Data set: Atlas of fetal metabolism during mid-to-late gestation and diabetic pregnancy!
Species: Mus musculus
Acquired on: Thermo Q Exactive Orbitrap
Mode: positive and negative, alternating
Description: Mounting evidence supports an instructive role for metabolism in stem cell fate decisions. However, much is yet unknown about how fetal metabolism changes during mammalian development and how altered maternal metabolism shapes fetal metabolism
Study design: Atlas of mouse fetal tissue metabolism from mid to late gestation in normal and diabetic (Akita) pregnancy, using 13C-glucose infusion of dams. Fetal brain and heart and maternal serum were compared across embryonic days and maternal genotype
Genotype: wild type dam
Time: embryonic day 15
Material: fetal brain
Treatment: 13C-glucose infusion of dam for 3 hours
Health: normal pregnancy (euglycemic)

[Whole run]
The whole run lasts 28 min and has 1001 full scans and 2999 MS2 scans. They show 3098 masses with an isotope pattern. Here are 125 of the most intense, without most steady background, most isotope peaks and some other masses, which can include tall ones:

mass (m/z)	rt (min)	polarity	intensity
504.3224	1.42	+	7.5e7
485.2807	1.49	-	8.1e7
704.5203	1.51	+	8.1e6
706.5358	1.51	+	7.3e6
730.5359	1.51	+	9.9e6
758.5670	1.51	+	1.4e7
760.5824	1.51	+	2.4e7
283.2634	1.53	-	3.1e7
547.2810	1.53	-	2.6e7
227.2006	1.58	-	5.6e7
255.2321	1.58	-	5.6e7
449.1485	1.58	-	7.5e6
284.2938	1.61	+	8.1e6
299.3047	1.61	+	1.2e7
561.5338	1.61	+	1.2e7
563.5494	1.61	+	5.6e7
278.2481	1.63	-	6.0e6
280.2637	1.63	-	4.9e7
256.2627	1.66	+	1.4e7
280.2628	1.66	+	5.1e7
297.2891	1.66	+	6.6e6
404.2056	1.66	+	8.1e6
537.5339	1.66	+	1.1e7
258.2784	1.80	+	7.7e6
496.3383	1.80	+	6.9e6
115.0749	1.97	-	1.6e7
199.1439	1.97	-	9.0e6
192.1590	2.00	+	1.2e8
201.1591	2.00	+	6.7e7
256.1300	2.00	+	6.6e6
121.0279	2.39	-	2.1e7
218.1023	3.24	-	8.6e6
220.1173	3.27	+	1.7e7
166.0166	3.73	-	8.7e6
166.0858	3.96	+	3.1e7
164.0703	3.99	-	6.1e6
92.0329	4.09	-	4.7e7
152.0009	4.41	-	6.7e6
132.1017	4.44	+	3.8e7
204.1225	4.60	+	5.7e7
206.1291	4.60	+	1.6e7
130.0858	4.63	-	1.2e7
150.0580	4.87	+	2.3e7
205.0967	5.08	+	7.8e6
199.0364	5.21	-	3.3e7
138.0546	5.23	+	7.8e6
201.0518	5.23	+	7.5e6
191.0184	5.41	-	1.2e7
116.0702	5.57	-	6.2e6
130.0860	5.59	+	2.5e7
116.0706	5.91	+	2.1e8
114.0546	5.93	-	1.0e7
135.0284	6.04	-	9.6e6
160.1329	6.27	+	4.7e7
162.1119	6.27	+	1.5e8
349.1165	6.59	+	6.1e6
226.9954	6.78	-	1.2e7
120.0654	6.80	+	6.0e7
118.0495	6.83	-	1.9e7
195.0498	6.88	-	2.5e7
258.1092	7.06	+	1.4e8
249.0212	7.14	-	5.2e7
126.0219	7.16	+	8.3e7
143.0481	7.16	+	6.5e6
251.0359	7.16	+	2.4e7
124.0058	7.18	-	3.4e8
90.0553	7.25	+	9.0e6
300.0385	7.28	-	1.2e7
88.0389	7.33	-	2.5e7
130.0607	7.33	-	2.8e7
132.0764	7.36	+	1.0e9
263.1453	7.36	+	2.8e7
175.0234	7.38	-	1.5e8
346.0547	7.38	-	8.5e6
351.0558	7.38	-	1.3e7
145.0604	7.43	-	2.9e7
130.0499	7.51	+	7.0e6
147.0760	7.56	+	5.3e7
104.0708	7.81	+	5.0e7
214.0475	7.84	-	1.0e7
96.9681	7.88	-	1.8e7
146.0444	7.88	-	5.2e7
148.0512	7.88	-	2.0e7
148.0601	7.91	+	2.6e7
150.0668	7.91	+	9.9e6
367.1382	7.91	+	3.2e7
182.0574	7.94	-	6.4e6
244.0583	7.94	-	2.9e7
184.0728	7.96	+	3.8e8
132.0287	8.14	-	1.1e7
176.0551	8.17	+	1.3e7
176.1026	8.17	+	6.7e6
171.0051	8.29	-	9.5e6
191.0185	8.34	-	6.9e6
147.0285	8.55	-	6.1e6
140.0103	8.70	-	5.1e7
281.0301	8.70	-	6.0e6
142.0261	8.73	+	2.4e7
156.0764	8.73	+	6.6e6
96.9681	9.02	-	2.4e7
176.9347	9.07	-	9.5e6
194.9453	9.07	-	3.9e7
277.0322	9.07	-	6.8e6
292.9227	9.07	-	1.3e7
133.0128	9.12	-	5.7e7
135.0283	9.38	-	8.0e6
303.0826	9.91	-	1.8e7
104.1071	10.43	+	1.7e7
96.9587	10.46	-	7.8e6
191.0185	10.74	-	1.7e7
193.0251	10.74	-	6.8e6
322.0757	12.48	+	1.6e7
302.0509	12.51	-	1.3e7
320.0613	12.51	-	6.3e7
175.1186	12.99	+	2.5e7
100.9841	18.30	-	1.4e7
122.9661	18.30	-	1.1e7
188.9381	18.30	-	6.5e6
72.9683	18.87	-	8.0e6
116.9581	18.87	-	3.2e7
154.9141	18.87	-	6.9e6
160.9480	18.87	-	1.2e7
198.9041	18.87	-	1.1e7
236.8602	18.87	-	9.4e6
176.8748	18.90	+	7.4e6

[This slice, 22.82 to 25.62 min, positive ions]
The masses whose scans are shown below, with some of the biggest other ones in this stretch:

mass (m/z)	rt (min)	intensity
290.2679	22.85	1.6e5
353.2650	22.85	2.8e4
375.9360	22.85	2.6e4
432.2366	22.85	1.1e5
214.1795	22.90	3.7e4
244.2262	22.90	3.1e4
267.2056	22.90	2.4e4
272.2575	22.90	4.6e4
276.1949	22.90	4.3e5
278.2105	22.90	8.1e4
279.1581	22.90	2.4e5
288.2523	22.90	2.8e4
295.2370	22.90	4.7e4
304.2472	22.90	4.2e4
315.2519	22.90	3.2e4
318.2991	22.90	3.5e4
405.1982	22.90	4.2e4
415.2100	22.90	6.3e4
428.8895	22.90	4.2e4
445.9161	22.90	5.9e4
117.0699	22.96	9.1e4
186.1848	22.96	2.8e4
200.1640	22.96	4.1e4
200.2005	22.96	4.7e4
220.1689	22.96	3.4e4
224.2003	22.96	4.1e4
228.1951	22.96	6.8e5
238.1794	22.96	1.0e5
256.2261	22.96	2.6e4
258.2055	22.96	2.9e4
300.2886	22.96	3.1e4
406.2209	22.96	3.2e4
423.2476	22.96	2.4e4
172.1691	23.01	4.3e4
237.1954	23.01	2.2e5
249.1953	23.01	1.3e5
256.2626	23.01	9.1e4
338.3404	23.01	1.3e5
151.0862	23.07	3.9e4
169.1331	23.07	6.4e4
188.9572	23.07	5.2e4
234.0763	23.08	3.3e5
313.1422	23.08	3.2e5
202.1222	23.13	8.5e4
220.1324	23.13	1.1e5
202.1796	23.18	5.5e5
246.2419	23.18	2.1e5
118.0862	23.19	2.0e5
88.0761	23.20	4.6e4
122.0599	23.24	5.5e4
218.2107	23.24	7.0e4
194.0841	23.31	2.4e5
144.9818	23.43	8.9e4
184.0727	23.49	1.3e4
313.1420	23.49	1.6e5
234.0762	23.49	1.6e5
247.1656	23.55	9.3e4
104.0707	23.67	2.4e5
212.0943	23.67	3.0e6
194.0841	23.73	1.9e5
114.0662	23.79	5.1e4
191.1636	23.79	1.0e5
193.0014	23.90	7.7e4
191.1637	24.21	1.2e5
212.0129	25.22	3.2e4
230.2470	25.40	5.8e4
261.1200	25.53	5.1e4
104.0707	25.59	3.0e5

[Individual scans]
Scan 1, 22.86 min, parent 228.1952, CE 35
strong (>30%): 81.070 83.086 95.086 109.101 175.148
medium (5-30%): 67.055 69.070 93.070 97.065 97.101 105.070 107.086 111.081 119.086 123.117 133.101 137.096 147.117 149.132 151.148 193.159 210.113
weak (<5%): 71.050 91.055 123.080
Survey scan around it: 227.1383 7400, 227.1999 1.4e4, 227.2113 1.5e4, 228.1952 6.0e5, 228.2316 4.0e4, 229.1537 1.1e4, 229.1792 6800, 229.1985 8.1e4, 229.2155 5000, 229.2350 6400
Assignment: Composition C13H26NO2+; not identified further. (p = 1.00)

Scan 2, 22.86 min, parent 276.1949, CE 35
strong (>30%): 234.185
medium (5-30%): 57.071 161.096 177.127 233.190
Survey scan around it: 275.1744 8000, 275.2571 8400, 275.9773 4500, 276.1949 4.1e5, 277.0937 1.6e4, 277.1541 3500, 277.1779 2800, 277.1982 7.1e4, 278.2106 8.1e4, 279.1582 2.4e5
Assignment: Peaks explained: 234.185 C15H24NO+, 233.190 C16H25O+, 177.127 C12H17O+, 161.096 C11H13O+. Composition C17H26NO2+; not identified further. (p = 0.93)

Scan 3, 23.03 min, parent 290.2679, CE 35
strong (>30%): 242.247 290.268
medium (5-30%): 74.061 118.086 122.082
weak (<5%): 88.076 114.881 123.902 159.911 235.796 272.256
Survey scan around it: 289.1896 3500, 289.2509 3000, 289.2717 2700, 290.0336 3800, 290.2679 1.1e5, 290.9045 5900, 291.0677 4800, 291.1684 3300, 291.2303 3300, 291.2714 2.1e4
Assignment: Assigned ions: 242.247 C15H32NO+, 122.082 C4H12NO3+, 118.086 C5H12NO2+, 74.061 C3H8NO+. C16H36NO3+; most likely C16H35NO3 as [M+H]+. No structure assigned. (p = 0.78).
Ranked candidates for C16H35NO3 [M+H]+: N,N-bis(2-hydroxyethyl)dodecan-1-amine oxide, CCCCCCCCCCCC[N+]([O-])(CCO)CCO, p=0.46 | something else, p=0.54

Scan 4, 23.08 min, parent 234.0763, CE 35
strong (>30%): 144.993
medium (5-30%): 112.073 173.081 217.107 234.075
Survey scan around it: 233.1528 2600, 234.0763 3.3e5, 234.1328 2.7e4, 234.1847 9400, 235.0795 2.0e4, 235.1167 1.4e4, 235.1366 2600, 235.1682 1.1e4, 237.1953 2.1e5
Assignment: Assigned ions: 144.993 C3H6NaO3S+, 112.073 C4H11NNaO+. [M+Na]+ of C7H17NO4S; best candidate, uncertain: C[N+](C)(CCO)CCCS(=O)(=O)[O-]. (p = 0.59).
Ranked candidates for C7H17NO4S [M+Na]+: C[N+](C)(CCO)CCCS(=O)(=O)[O-], p=0.59 | something else, p=0.41

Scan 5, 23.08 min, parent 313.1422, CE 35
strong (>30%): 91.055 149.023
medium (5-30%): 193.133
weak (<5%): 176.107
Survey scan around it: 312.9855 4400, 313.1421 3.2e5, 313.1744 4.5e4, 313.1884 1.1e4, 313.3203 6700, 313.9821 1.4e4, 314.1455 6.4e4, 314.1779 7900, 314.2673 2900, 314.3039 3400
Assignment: [M+H]+ of C19H20O4; probably Benzyl butyl phthalate, CCCCOC(=O)c1ccccc1C(=O)OCc1ccccc1 or a near isomer. (p = 0.86)

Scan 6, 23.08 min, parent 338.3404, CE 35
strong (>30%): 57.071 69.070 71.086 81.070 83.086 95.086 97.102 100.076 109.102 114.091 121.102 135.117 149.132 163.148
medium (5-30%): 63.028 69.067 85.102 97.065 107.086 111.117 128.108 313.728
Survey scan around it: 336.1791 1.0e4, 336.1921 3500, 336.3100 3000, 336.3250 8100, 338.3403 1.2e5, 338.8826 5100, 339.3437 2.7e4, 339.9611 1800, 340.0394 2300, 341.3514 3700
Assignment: Peaks explained: 121.102 C9H13+, 97.102 C7H13+, 83.086 C6H11+, 71.086 C5H11+, 69.070 C5H9+, 57.071 C4H9+. Tentative: FA 22:1 amide (C22H43NO, [M+H]+).

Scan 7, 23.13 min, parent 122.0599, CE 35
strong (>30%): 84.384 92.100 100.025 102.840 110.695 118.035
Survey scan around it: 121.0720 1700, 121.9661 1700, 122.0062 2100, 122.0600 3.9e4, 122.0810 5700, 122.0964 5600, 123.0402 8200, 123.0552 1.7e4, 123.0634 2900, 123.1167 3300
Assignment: Best ion formula, uncertain: C7H8NO+. Some main peaks are unassigned, so the spectrum may be mixed.

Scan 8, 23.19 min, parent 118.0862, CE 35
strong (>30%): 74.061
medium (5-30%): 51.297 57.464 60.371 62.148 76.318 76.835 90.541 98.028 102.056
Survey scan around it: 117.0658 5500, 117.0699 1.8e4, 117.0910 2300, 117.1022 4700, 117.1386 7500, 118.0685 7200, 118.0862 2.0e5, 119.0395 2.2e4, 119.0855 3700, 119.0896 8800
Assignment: Fragments: 102.056 C4H8NO2+, 74.061 C3H8NO+. Composition C5H12NO2+; not identified further. (p = 0.97)

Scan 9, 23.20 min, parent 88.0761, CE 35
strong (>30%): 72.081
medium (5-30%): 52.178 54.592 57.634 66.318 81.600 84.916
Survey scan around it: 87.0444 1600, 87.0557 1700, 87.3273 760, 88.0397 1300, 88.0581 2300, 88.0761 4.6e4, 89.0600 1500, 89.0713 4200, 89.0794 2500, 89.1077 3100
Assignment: Best ion formula, uncertain: C4H10NO+.

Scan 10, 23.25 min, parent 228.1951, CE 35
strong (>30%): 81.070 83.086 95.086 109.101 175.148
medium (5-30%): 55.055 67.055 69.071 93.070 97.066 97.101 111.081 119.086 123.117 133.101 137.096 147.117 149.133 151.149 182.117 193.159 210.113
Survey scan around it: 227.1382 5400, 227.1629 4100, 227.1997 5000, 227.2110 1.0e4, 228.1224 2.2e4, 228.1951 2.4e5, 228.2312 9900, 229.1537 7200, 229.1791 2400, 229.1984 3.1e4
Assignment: Composition C13H26NO2+; not identified further. (p = 1.00)

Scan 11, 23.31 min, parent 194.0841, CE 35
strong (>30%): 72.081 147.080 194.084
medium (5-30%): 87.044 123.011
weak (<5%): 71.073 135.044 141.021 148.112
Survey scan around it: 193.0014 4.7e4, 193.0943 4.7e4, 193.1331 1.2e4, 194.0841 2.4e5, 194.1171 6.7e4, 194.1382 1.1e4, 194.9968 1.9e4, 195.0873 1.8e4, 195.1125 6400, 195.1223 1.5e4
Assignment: C7H16NO3S+; most likely C7H17NO4S as [M+H-H2O]+. No structure assigned. This scan alone may not settle the call. (p = 0.71).
Ranked candidates for C7H17NO4S [M+H-H2O]+: 3-[2-hydroxypropyl(methyl)amino]propane-1-sulfonic acid, CC(O)CN(C)CCCS(=O)(=O)O, p=0.32 | something else, p=0.68

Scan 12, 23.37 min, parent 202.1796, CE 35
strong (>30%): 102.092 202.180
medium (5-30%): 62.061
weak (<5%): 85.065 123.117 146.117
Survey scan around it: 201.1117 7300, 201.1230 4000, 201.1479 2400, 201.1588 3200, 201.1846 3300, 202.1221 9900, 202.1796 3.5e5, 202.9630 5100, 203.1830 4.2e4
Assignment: Likely 4-Hydroxy-1-(2-hydroxyethyl)-2,2,6,6-tetramethylpiperidine, CC1(C)CC(O)CC(C)(C)N1CCO (C11H23NO2, [M+H]+). (p = 0.78). Class: Piperidines.
Ranked candidates for C11H23NO2 [M+H]+: 4-Hydroxy-1-(2-hydroxyethyl)-2,2,6,6-tetramethylpiperidine, CC1(C)CC(O)CC(C)(C)N1CCO, p=0.78 | 1-(2-hydroxyethyl)-2,2,5,6-tetramethylpiperidin-4-ol, CC1C(O)CC(C)(C)N(CCO)C1C, p=0.04 | 1-(2-hydroxyethyl)-2,2,5,5-tetramethylpiperidin-4-ol, CC1(C)CN(CCO)C(C)(C)CC1O, p=0.04 | something else, p=0.14

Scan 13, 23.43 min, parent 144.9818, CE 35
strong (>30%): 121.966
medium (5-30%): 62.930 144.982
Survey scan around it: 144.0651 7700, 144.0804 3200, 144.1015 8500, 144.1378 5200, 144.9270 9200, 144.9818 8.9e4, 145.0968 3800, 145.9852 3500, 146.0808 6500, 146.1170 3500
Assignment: Reads as inorganic or metal-containing ion. This scan alone may not settle the call. (p = 0.78)

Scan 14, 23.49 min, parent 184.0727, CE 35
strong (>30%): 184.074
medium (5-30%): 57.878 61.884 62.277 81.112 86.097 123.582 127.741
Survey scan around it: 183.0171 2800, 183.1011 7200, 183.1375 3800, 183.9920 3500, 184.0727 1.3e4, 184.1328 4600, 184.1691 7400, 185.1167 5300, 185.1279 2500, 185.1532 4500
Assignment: Neutral losses: H3PO4 to 86.097. Composition C5H15NO4P+; not identified further. This scan alone may not settle the call. The spectrum may be mixed.

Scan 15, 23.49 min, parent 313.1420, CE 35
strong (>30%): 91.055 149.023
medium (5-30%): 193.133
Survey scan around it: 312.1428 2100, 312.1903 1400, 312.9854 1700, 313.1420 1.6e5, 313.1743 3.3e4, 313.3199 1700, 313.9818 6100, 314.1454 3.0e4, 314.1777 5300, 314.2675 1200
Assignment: [M+H]+ of C19H20O4; probably Benzyl butyl phthalate, CCCCOC(=O)c1ccccc1C(=O)OCc1ccccc1 or a near isomer. (p = 0.86)

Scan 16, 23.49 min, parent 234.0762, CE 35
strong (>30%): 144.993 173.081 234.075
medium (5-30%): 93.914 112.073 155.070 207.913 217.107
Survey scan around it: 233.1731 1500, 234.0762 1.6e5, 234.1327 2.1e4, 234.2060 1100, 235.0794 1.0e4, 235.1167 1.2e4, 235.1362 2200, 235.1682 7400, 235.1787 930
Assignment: [M+Na]+ of C7H17NO4S; best candidate, uncertain: C[N+](C)(CCO)CCCS(=O)(=O)[O-]. (p = 0.59).
Ranked candidates for C7H17NO4S [M+Na]+: C[N+](C)(CCO)CCCS(=O)(=O)[O-], p=0.59 | something else, p=0.41

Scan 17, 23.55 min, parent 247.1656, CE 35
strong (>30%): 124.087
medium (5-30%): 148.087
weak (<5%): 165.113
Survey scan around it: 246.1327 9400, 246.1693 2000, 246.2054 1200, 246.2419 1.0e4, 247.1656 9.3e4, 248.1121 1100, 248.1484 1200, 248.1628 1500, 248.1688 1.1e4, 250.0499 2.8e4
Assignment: Best ion formula, uncertain: C12H19N6+. (p = 0.74)

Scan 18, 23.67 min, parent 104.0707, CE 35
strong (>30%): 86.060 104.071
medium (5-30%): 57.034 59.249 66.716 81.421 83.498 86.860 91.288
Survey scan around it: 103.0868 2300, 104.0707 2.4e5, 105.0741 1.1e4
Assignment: Neutral losses: H2O to 86.060. Assigned product ions: 86.060 C4H8NO+, 57.034 C3H5O+. Best ion formula, uncertain: C4H10NO2+. (p = 0.68).
Ranked candidates for C4H9NO2 [M+H]+: 3-aminoisobutanoic acid, CC(CN)C(=O)O, p=0.11 | HBA, CC(O)CC(N)=O, p=0.08 | 3-amino-2-hydroxybutanal, CC(N)C(O)C=O, p=0.05 | amino(oxetan-3-yl)methanol, NC(O)C1COC1, p=0.04 | something else, p=0.72

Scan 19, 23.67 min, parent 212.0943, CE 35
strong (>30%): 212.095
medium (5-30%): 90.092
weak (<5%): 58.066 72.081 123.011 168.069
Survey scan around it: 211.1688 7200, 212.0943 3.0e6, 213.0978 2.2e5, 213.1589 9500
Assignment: Composition C7H18NO4S+; not identified further. (p = 1.00)

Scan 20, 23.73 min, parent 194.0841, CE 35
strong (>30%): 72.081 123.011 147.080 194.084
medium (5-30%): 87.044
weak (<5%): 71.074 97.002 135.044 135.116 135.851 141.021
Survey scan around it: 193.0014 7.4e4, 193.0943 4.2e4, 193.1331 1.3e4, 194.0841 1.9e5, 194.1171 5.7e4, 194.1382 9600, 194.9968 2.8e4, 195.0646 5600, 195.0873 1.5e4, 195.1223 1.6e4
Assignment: C7H16NO3S+; most likely C7H17NO4S as [M+H-H2O]+. No structure assigned. This scan alone may not settle the call. (p = 0.71).
Ranked candidates for C7H17NO4S [M+H-H2O]+: 3-[2-hydroxypropyl(methyl)amino]propane-1-sulfonic acid, CC(O)CN(C)CCCS(=O)(=O)O, p=0.32 | something else, p=0.68

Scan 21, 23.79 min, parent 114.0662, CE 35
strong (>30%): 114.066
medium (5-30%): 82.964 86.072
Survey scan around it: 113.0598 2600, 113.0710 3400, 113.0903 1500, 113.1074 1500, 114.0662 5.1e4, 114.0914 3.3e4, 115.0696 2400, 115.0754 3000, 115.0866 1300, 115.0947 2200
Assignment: Neutral losses: CO to 86.072. C4H8N3O+; most likely C4H7N3O as [M+H]+. No structure assigned. This scan alone may not settle the call. (p = 0.78).
Ranked candidates: Creatinine, CN1CC(=O)NC1=N as [M+H]+, p=0.39 | Creatine, CN(CC(=O)O)C(=N)N as [M+H-H2O]+, p=0.05 | 2-amino-3-methylimidazol-4-ol, Cn1c(O)cnc1N as [M+H]+, p=0.03 | something else, p=0.53

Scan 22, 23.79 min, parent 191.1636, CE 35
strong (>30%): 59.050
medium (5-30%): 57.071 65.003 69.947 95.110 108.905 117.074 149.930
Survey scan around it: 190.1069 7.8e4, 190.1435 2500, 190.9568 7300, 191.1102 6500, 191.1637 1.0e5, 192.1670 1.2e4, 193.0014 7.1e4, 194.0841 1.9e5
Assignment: C10H23O3+; most likely C10H22O3 as [M+H]+. No structure assigned. (p = 0.97).
Ranked candidates for C10H22O3 [M+H]+: 1-(1-butoxypropan-2-yloxy)propan-2-ol, CCCCOCC(C)OCC(C)O, p=0.19 | 2-(2-butoxypropoxy)propan-1-ol, CCCCOC(C)COC(C)CO, p=0.03 | something else, p=0.78

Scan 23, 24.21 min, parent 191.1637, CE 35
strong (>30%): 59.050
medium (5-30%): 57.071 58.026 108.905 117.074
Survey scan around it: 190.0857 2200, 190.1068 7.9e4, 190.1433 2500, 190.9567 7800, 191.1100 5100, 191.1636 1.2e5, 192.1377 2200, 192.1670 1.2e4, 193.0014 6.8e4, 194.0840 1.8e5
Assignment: C10H23O3+; most likely C10H22O3 as [M+H]+. No structure assigned. (p = 0.99).
Ranked candidates for C10H22O3 [M+H]+: 1-(1-butoxypropan-2-yloxy)propan-2-ol, CCCCOCC(C)OCC(C)O, p=0.19 | 2-(2-butoxypropoxy)propan-1-ol, CCCCOC(C)COC(C)CO, p=0.03 | something else, p=0.78

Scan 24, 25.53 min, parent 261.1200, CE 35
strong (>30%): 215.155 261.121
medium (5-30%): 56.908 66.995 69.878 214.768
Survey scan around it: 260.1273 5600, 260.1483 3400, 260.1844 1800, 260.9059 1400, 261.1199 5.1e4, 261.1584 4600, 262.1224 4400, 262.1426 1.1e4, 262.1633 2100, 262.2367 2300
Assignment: Best ion formula, uncertain: C12H18N2NaO3+. This ion alone may not settle the call.

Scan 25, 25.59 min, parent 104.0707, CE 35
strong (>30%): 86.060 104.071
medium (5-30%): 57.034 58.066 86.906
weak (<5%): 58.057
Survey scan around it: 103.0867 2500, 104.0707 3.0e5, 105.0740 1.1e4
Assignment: Neutral losses: H2O to 86.060. [M+H]+ of C4H9NO2; best candidate, uncertain: 3-aminoisobutanoic acid, CC(CN)C(=O)O. (p = 0.62).
Ranked candidates for C4H9NO2 [M+H]+: 3-aminoisobutanoic acid, CC(CN)C(=O)O, p=0.62 | something else, p=0.38

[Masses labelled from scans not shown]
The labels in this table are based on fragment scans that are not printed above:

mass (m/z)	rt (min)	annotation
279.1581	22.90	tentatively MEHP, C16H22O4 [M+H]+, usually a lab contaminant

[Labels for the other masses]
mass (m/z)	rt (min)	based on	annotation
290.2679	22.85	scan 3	probably C16H35NO3 [M+H]+
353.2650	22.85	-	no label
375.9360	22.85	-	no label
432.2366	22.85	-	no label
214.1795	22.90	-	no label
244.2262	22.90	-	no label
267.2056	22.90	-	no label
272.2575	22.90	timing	probably [M+H-H2O]+ of the molecule that gives 290.2679 (C16H35NO3)
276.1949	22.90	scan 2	C17H26NO2+
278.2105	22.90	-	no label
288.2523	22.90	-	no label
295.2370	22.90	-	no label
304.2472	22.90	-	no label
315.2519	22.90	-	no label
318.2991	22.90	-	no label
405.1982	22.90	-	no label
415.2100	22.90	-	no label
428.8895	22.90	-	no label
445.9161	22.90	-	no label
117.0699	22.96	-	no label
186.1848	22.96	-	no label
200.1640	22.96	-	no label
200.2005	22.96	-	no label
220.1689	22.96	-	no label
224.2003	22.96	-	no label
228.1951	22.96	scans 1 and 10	C13H26NO2+
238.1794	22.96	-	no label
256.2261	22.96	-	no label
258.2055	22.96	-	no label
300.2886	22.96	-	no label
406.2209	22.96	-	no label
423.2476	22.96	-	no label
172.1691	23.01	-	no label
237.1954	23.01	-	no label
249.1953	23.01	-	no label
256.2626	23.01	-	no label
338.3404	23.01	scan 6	tentatively FA 22:1 amide or an isomer, C22H43NO [M+H]+, usually a lab contaminant
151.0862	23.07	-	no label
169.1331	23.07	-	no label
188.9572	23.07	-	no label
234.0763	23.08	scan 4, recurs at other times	tentatively C[N+](C)(CCO)CCCS(=O)(=O)[O-], C7H17NO4S [M+Na]+, usually a lab contaminant (perhaps background, or a peak's tail)
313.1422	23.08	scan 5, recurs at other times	likely Benzyl butyl phthalate or an isomer, C19H20O4 [M+H]+, usually a lab contaminant (perhaps background, or a peak's tail)
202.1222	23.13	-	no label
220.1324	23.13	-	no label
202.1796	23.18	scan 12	likely 4-Hydroxy-1-(2-hydroxyethyl)-2,2,6,6-tetramethylpiperidine, C11H23NO2 [M+H]+, usually a lab contaminant
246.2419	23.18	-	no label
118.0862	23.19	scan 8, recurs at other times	C5H12NO2+ (perhaps background, or a peak's tail)
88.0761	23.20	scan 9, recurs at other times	tentatively C4H10NO+ (perhaps background, or a peak's tail)
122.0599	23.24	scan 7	tentatively C7H8NO+ (the spectrum may be mixed)
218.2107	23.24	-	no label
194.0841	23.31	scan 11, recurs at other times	probably C7H17NO4S [M+H-H2O]+ (perhaps background, or a peak's tail)
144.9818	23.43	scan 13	probably an inorganic or metal-containing ion
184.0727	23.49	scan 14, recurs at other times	probably C5H15NO4P+ (the spectrum may be mixed) (perhaps background, or a peak's tail)
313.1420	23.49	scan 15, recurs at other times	likely Benzyl butyl phthalate or an isomer, C19H20O4 [M+H]+, usually a lab contaminant (perhaps background, or a peak's tail)
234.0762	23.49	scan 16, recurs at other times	tentatively C[N+](C)(CCO)CCCS(=O)(=O)[O-], C7H17NO4S [M+Na]+, usually a lab contaminant (perhaps background, or a peak's tail)
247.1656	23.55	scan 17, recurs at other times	tentatively C12H19N6+ (perhaps background, or a peak's tail)
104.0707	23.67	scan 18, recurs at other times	tentatively C4H10NO2+ (perhaps background, or a peak's tail)
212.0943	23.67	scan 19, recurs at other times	C7H18NO4S+ (perhaps background, or a peak's tail)
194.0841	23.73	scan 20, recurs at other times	probably C7H17NO4S [M+H-H2O]+ (perhaps background, or a peak's tail)
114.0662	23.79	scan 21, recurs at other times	probably C4H7N3O [M+H]+ (perhaps background, or a peak's tail)
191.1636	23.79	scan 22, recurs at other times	probably C10H22O3 [M+H]+ (perhaps background, or a peak's tail)
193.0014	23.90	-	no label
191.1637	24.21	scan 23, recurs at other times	probably C10H22O3 [M+H]+ (perhaps background, or a peak's tail)
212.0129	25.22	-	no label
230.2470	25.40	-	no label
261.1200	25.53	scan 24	tentatively C12H18N2NaO3+
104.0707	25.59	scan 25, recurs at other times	tentatively 3-aminoisobutanoic acid, C4H9NO2 [M+H]+ (perhaps background, or a peak's tail)

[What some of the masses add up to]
- At 22.85 min, 2 masses probably come from one molecule, C16H35NO3: 290.2679 [M+H]+ and 272.2575 [M+H-H2O]+.